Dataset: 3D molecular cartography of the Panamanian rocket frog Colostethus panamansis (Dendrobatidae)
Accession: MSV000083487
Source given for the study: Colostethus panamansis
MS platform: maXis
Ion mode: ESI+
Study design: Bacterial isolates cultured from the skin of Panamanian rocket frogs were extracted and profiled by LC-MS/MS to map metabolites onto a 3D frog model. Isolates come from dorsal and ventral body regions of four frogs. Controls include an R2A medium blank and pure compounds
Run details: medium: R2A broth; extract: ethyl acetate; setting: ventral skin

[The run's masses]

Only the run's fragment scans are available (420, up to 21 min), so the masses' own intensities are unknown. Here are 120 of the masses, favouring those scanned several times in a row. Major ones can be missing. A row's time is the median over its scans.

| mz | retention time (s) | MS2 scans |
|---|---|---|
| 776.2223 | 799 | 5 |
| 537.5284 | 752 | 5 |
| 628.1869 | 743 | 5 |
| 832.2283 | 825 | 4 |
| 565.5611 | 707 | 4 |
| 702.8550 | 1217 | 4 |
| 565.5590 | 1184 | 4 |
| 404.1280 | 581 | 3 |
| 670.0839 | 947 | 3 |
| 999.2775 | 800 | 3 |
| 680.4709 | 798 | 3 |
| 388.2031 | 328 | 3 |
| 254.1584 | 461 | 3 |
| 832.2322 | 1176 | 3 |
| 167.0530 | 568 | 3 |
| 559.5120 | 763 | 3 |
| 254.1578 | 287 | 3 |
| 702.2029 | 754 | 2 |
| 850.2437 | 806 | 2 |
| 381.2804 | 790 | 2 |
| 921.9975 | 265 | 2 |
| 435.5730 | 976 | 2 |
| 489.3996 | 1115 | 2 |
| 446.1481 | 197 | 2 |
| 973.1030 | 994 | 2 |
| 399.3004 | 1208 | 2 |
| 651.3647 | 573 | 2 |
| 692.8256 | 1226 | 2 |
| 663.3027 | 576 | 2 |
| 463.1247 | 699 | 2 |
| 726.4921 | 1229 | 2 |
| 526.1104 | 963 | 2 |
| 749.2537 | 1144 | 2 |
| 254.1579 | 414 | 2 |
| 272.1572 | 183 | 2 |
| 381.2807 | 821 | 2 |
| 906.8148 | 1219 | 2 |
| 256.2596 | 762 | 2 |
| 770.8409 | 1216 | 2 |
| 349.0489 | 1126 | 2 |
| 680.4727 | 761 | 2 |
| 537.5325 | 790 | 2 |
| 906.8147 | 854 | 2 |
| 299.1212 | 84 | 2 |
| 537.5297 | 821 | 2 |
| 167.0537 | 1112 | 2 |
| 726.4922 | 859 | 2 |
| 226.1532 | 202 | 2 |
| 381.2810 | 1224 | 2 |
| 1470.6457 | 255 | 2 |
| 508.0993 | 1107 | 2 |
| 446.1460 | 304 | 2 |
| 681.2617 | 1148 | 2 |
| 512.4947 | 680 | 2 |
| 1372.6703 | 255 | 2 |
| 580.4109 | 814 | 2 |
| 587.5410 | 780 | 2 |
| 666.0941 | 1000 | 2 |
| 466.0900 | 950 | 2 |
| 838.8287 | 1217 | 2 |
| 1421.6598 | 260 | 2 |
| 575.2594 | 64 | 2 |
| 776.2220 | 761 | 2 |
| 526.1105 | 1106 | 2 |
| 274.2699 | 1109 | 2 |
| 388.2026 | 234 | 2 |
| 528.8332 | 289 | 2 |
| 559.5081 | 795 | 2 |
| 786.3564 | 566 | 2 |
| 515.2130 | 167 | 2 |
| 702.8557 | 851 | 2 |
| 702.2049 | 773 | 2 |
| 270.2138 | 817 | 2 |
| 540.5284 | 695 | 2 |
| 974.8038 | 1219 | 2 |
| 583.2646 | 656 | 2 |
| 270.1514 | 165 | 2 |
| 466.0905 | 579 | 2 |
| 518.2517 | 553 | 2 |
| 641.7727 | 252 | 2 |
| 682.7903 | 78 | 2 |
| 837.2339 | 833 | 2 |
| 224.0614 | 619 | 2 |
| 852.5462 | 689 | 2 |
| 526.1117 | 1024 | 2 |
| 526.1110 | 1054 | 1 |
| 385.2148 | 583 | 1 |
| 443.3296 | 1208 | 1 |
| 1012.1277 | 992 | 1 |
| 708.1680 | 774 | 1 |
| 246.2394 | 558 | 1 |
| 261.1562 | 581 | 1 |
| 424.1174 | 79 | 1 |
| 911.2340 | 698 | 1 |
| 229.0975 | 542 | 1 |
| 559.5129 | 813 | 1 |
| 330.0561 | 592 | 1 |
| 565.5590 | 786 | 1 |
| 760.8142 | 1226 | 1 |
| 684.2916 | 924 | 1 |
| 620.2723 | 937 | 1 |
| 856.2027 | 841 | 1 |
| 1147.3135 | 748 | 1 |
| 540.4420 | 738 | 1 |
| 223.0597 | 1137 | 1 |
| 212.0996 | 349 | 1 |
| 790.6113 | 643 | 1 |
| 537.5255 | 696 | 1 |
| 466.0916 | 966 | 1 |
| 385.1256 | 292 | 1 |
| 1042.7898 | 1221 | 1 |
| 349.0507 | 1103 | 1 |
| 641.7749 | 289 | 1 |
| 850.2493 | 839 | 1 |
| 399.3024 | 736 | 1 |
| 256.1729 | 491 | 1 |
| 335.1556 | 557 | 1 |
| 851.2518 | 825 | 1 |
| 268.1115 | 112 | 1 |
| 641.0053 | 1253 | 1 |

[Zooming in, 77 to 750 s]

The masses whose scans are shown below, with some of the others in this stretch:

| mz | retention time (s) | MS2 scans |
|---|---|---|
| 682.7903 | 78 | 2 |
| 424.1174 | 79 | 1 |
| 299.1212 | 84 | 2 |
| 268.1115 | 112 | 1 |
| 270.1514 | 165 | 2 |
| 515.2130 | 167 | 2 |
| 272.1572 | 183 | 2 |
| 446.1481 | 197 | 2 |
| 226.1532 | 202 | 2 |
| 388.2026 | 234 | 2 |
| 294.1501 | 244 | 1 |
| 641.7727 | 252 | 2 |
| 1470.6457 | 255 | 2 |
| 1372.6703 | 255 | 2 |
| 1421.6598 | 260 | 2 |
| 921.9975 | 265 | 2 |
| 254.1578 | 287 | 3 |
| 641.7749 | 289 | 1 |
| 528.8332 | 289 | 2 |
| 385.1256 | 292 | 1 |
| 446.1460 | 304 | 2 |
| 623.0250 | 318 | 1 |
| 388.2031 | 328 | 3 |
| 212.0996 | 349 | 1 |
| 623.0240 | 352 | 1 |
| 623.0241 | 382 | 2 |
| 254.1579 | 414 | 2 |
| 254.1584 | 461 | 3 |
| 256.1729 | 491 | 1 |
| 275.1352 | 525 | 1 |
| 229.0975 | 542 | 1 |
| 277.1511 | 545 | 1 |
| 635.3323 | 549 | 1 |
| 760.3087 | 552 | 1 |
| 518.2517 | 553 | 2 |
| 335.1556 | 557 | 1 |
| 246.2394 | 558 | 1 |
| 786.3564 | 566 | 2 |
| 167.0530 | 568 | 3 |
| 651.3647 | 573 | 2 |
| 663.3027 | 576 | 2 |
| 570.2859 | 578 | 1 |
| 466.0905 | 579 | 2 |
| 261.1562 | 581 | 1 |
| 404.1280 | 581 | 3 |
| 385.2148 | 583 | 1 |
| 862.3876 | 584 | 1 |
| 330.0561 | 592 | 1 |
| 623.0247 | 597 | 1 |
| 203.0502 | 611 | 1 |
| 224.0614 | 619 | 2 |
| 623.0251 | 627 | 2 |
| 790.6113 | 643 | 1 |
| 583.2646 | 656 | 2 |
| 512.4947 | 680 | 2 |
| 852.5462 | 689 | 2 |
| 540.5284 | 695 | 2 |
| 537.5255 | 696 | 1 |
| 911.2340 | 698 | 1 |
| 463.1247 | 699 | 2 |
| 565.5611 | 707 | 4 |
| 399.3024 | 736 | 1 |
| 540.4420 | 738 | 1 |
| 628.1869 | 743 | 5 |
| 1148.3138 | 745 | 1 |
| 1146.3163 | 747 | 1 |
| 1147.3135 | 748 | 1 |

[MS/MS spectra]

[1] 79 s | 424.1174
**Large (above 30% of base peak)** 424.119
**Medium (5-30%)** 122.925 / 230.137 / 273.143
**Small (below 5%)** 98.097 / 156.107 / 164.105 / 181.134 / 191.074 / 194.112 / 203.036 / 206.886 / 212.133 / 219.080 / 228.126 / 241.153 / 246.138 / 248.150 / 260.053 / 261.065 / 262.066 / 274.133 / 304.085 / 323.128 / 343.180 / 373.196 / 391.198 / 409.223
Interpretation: Mass differences fit C6H10O5 to 262.066. Fragments with one fitting formula: 98.097 C6H12N+. Formula: undetermined. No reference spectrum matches.

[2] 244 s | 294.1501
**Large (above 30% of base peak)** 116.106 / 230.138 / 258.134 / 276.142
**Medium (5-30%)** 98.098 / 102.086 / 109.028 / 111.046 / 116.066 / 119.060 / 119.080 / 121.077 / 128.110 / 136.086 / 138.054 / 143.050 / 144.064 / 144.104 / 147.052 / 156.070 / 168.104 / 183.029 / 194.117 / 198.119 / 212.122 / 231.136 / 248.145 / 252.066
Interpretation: Fragments with one fitting formula: 144.104 C7H14NO2+, 119.080 C4H11N2O2+, 111.046 C6H7O2+, 98.098 C6H12N+. Formula candidates: C12H25NO5P+ 0.44. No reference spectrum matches.

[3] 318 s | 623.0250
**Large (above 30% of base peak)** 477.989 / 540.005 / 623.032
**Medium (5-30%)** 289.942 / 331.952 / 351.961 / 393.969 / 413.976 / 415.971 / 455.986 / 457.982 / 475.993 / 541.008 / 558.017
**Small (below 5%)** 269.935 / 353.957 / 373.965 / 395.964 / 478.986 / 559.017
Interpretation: Reads as inorganic or metal-containing ion.

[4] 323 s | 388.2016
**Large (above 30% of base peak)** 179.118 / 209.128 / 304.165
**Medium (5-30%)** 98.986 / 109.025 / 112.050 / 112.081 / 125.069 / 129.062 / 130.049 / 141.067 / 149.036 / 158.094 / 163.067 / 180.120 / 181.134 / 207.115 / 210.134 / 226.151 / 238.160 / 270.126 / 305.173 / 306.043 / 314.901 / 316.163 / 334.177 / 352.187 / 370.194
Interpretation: Mass differences fit H2O to 370.194. Formula: undetermined. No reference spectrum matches.

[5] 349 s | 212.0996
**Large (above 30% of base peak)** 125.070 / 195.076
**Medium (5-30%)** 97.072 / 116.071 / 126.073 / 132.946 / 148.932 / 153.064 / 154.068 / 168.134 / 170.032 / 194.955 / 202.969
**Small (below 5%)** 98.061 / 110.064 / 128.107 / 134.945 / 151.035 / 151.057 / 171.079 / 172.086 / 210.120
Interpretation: Fragments with one fitting formula: 116.071 C5H10NO2+. Formula candidates: C7H15N3NaO3+ 0.24. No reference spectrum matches.

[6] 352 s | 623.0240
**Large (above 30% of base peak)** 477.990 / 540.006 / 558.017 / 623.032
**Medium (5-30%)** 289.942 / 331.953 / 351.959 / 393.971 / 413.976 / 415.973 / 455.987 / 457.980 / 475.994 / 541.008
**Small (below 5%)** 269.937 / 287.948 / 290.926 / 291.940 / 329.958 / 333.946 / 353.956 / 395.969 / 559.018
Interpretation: Reads as inorganic or metal-containing ion.

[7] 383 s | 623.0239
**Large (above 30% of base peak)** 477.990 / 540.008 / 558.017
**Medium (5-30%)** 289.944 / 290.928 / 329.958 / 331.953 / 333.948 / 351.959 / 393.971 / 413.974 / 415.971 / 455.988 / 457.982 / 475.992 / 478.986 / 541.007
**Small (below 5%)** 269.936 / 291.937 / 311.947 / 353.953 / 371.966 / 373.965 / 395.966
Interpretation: Reads as inorganic or metal-containing ion.

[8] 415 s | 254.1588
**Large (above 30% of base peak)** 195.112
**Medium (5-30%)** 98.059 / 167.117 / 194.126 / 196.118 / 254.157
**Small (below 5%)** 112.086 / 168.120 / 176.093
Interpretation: [M+H]+ of C11H19N5O2; a weak lead is Verpacamide A, NC(N)=NCCCC1NC(=O)C2CCCN2C1=O or something close to it. A better scan would help confirm this.
Peak assignments: 112.086: C5H10N3+; 167.117: C9H15N2O+ (C2H5N3O lost); 195.112: C10H15N2O2+ (CH5N3 lost)

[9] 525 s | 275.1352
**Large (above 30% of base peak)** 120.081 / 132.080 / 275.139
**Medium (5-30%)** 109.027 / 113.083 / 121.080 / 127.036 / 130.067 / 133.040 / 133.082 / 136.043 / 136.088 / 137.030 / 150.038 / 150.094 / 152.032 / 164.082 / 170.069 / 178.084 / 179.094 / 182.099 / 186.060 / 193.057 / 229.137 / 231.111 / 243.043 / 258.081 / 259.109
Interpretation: Formula candidates: C10H19N4O5+ 0.08. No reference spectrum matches.

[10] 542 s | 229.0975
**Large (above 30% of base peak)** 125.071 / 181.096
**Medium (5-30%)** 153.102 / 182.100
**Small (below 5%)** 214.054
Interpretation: [M+H]+ of C10H16N2O2S; a weak lead is cyclo(methionylpropyl), CSCCC1NC(=O)C2CCCN2C1=O or something close to it.
Peak assignments: 125.071: C6H9N2O+; 153.102: C8H13N2O+ (C2H4OS lost); 181.096: C9H13N2O2+ (CH4S lost)

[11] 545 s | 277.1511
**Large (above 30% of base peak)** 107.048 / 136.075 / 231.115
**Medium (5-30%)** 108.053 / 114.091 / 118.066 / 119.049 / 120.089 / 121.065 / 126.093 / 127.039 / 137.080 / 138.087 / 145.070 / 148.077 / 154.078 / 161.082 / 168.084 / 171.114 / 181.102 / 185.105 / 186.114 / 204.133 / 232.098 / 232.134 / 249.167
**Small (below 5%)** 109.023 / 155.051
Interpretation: [M+H]+ of C15H20N2O3; a weak lead is Cyclo(Tyr-Leu), CC(C)CC1NC(=O)C(Cc2ccc(O)cc2)NC1=O or something close to it. Class: Carboxylic acids and derivatives.
Ranked candidates for C15H20N2O3 [M+H]+: Cyclo(Tyr-Leu), CC(C)CC1NC(=O)C(Cc2ccc(O)cc2)NC1=O, p=27%; CCC(C)C1NC(=O)C(Cc2ccc(O)cc2)NC1=O, p=16%; something else, p=57%
Peak assignments: 107.048: C7H7O+; 114.091: C6H12NO+; 118.066: C8H8N+; 119.049: C8H7O+; 121.065: C8H9O+; 126.093: C7H12NO+; 127.039: C6H7O3+; 136.075: C8H10NO+; 148.077: C9H10NO+; 171.114: C8H15N2O2+; 181.102: C14H13+; 186.114: C9H16NO3+ (C6H5N lost); 231.115: C13H15N2O2+ (C2H6O lost); 232.098: C13H14NO3+ (C2H7N lost); 232.134: C14H18NO2+ (CH3NO lost)

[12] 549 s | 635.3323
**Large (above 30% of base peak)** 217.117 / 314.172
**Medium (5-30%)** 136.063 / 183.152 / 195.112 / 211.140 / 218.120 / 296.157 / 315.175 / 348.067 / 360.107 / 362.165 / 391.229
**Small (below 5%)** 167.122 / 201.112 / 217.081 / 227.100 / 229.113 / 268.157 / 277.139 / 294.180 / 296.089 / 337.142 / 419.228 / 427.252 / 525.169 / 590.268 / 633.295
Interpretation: Tentative composition C30H47N6O9+. A better scan would help confirm this.
Peak assignments: 136.063: C5H6N5+; 195.112: C10H15N2O2+; 211.140: C6H19N4O4+; 362.165: C13H24N5O7+

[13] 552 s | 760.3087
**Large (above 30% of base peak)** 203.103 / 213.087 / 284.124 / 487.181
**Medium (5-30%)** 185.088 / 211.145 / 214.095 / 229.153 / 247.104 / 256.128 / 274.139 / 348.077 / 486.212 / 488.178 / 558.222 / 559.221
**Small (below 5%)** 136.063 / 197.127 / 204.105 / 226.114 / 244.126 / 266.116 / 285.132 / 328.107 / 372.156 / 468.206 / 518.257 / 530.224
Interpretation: C34H46N7O13+; most likely C34H45N7O13 as [M+H]+. No structure assigned.
Ranked candidates for C34H45N7O13 [M+H]+: CC(NC(=O)C(CC(=O)O)NC(=O)C1CCCN1C(=O)C(Cc1ccc(O)cc1)NC(=O)C1CCC(=O)N1)C(=O)N1CCCC1C(=O)NC(CO)C(=O)O (in silico), p=17%; something else, p=83%
Peak assignments: 211.145: C11H19N2O2+; 229.153: C11H21N2O3+; 247.104: C8H15N4O5+

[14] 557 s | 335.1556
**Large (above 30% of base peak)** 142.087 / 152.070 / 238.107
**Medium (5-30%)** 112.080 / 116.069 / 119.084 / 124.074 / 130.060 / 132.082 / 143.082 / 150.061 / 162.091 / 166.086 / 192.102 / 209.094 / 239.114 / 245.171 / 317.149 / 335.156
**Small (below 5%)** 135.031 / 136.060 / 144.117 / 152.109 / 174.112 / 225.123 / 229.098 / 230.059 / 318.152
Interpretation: Fragments with one fitting formula: 116.069 C5H10NO2+. Formula candidates: C12H23N4O7+ 0.36. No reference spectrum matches.

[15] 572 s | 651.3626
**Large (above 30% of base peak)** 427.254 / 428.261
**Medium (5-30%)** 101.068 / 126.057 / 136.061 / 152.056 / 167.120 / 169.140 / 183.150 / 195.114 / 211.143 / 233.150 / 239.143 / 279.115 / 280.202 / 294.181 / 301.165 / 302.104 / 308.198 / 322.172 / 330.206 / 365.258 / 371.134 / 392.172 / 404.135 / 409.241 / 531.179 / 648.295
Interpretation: Fragments with one fitting formula: 167.120 C9H15N2O+, 126.057 C6H8NO2+. Formula: undetermined. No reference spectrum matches.

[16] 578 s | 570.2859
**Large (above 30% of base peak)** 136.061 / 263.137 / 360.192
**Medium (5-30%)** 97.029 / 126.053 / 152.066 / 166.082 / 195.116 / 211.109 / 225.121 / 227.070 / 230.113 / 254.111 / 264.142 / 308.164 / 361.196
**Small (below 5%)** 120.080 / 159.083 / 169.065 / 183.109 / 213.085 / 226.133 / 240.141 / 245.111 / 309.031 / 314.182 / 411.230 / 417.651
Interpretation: Formula candidates: C28H45NO9P+ 0.17. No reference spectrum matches.

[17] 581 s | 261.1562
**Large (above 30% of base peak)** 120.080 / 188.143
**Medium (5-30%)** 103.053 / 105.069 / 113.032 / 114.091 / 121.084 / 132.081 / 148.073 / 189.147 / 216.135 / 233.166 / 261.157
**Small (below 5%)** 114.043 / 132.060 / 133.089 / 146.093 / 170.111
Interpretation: Mass differences fit CH3NO to 216.135. Formula candidates: C10H21N4O4+ 0.31. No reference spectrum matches.

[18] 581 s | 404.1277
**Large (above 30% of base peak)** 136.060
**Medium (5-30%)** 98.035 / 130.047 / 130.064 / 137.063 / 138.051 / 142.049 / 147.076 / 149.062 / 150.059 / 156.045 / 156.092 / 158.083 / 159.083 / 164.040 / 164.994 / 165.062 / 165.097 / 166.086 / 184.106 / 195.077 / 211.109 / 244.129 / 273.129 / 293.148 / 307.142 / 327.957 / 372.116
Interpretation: Formula candidates: C19H22N3O5S+ 0.53. The first would be C19H21N3O5S as [M+H]+. Assuming C19H22N3O5S+: peaks explained: 307.142 C19H19N2O2+, 273.129 C17H21OS+, 195.077 C9H11N2O3+, 166.086 C9H12NO2+, 159.083 C8H15OS+, 158.083 C7H12NO3+, 150.059 C5H12NO2S+, 147.076 C5H11N2O3+, 142.049 C6H8NO3+, 136.060 C4H10NO4+, 130.064 C9H8N+, 98.035 C3H4N3O+. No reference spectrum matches.

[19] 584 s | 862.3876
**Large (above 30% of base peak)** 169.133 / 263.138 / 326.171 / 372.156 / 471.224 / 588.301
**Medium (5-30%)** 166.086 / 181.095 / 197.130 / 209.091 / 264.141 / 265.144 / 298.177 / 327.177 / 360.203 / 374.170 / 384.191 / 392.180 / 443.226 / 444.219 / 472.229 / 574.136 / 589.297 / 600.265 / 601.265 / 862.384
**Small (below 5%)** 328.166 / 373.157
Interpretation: C43H56N7O12+; most likely C43H55N7O12 as [M+H]+. No structure assigned.
Peak assignments: 166.086: C9H12NO2+; 169.133: C9H17N2O+; 328.166: C18H22N3O3+

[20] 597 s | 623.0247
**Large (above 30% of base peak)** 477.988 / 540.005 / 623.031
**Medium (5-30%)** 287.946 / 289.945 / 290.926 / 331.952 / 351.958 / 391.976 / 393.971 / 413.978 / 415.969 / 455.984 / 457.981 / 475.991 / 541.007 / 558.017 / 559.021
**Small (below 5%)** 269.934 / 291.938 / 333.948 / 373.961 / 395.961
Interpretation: Reads as inorganic or metal-containing ion.

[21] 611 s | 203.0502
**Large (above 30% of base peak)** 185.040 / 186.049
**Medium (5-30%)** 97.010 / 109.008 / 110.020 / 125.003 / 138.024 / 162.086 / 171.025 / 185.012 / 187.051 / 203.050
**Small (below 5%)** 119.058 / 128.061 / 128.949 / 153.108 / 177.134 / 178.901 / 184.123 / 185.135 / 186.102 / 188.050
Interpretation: Likely Diphenylsulfoxide, [O-][S+](c1ccccc1)c1ccccc1 (C12H10OS, [M+H]+). Class: Benzene and substituted derivatives. A better scan would help confirm this.
Ranked candidates for C12H10OS [M+H]+: Diphenylsulfoxide, [O-][S+](c1ccccc1)c1ccccc1, p=76%; something else, p=24%
Peak assignments: 97.010: C5H5S+; 171.025: C11H7S+ (CH4O lost); 203.050: C12H11OS+ (precursor)

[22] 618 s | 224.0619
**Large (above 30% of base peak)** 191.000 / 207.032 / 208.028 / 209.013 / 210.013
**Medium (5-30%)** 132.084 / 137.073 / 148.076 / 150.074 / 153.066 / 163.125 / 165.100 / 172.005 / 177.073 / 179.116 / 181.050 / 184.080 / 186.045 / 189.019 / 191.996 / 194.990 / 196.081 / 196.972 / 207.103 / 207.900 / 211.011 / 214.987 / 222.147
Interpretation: Reads as metal adduct ion.

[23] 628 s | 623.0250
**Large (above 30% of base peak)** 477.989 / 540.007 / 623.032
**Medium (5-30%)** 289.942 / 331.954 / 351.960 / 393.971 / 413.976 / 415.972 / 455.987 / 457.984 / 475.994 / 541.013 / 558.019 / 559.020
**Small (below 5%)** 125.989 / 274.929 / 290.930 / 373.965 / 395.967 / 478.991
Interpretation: Reads as inorganic or metal-containing ion.

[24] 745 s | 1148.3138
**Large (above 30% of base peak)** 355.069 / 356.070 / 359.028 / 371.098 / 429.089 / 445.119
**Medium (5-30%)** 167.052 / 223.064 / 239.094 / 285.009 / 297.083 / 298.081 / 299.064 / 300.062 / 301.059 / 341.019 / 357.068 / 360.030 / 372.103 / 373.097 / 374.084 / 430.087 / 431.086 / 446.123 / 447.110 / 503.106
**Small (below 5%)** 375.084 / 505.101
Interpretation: Reads as siloxane background ion.

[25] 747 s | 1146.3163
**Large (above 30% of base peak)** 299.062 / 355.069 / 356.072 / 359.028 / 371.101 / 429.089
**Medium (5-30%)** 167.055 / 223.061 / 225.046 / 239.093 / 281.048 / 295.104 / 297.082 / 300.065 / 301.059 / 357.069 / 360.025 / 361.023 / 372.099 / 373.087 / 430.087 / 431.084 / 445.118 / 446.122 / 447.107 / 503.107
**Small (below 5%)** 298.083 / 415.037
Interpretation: Reads as siloxane background ion.

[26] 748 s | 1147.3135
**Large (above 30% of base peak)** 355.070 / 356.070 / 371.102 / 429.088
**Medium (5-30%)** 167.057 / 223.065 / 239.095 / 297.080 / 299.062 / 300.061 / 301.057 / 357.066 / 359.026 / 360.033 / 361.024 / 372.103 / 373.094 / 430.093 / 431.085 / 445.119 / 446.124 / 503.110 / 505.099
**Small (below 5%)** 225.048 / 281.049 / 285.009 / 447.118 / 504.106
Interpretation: Reads as siloxane background ion.

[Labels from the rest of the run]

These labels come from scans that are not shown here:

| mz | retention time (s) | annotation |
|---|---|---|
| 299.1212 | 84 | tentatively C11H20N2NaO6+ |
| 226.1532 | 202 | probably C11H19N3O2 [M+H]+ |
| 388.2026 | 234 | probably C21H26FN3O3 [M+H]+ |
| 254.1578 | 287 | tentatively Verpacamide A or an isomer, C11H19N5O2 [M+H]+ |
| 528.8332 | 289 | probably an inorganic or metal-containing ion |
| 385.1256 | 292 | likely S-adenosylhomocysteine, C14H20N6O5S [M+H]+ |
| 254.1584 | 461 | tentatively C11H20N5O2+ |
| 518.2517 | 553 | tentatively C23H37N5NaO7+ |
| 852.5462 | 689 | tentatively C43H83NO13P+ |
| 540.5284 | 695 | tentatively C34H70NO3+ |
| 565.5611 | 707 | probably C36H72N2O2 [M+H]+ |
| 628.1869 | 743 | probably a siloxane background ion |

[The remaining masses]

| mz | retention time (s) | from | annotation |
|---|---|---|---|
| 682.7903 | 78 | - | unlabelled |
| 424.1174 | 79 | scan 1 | unlabelled |
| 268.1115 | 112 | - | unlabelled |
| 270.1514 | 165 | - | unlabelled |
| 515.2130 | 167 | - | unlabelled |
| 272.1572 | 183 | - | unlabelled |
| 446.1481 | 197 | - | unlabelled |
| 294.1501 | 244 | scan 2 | unlabelled |
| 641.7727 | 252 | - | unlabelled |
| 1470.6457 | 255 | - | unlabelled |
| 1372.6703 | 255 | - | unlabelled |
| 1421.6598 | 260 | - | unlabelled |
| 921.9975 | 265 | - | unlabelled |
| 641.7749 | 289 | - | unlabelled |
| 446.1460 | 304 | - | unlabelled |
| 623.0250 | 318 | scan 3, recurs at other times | probably an inorganic or metal-containing ion (perhaps background, or a peak's tail) |
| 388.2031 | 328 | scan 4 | unlabelled |
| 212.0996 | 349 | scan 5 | unlabelled |
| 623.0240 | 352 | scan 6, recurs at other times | probably an inorganic or metal-containing ion (perhaps background, or a peak's tail) |
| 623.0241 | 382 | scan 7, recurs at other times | probably an inorganic or metal-containing ion (perhaps background, or a peak's tail) |
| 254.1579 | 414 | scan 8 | tentatively Verpacamide A or an isomer, C11H19N5O2 [M+H]+ |
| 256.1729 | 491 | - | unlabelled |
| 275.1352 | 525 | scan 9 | unlabelled |
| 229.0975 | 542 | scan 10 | tentatively cyclo(methionylpropyl) or an isomer, C10H16N2O2S [M+H]+ |
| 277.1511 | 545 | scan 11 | tentatively Cyclo(Tyr-Leu) or an isomer, C15H20N2O3 [M+H]+ |
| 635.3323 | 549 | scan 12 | tentatively C30H47N6O9+ |
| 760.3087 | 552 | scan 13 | probably C34H45N7O13 [M+H]+ |
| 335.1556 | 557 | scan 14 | unlabelled |
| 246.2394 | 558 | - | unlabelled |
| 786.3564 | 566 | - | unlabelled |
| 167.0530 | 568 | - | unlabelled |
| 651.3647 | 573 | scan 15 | unlabelled |
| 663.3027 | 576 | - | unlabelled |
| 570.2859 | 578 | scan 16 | unlabelled |
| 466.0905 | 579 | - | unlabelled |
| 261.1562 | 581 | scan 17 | unlabelled |
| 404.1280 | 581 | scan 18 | unlabelled |
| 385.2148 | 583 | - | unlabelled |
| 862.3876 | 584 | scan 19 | probably C43H55N7O12 [M+H]+ |
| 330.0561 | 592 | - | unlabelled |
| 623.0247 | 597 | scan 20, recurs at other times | probably an inorganic or metal-containing ion (perhaps background, or a peak's tail) |
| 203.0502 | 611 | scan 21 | likely Diphenylsulfoxide, C12H10OS [M+H]+, usually a lab contaminant |
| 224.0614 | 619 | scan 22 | probably a metal adduct ion |
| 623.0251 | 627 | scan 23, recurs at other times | probably an inorganic or metal-containing ion (perhaps background, or a peak's tail) |
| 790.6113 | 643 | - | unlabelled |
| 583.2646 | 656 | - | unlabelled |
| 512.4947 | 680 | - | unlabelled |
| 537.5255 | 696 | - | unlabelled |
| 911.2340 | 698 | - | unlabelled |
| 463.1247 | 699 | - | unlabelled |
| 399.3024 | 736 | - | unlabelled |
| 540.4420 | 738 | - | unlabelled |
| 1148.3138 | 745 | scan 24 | probably a siloxane background ion |
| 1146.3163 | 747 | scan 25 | probably a siloxane background ion |
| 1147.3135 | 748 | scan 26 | probably a siloxane background ion |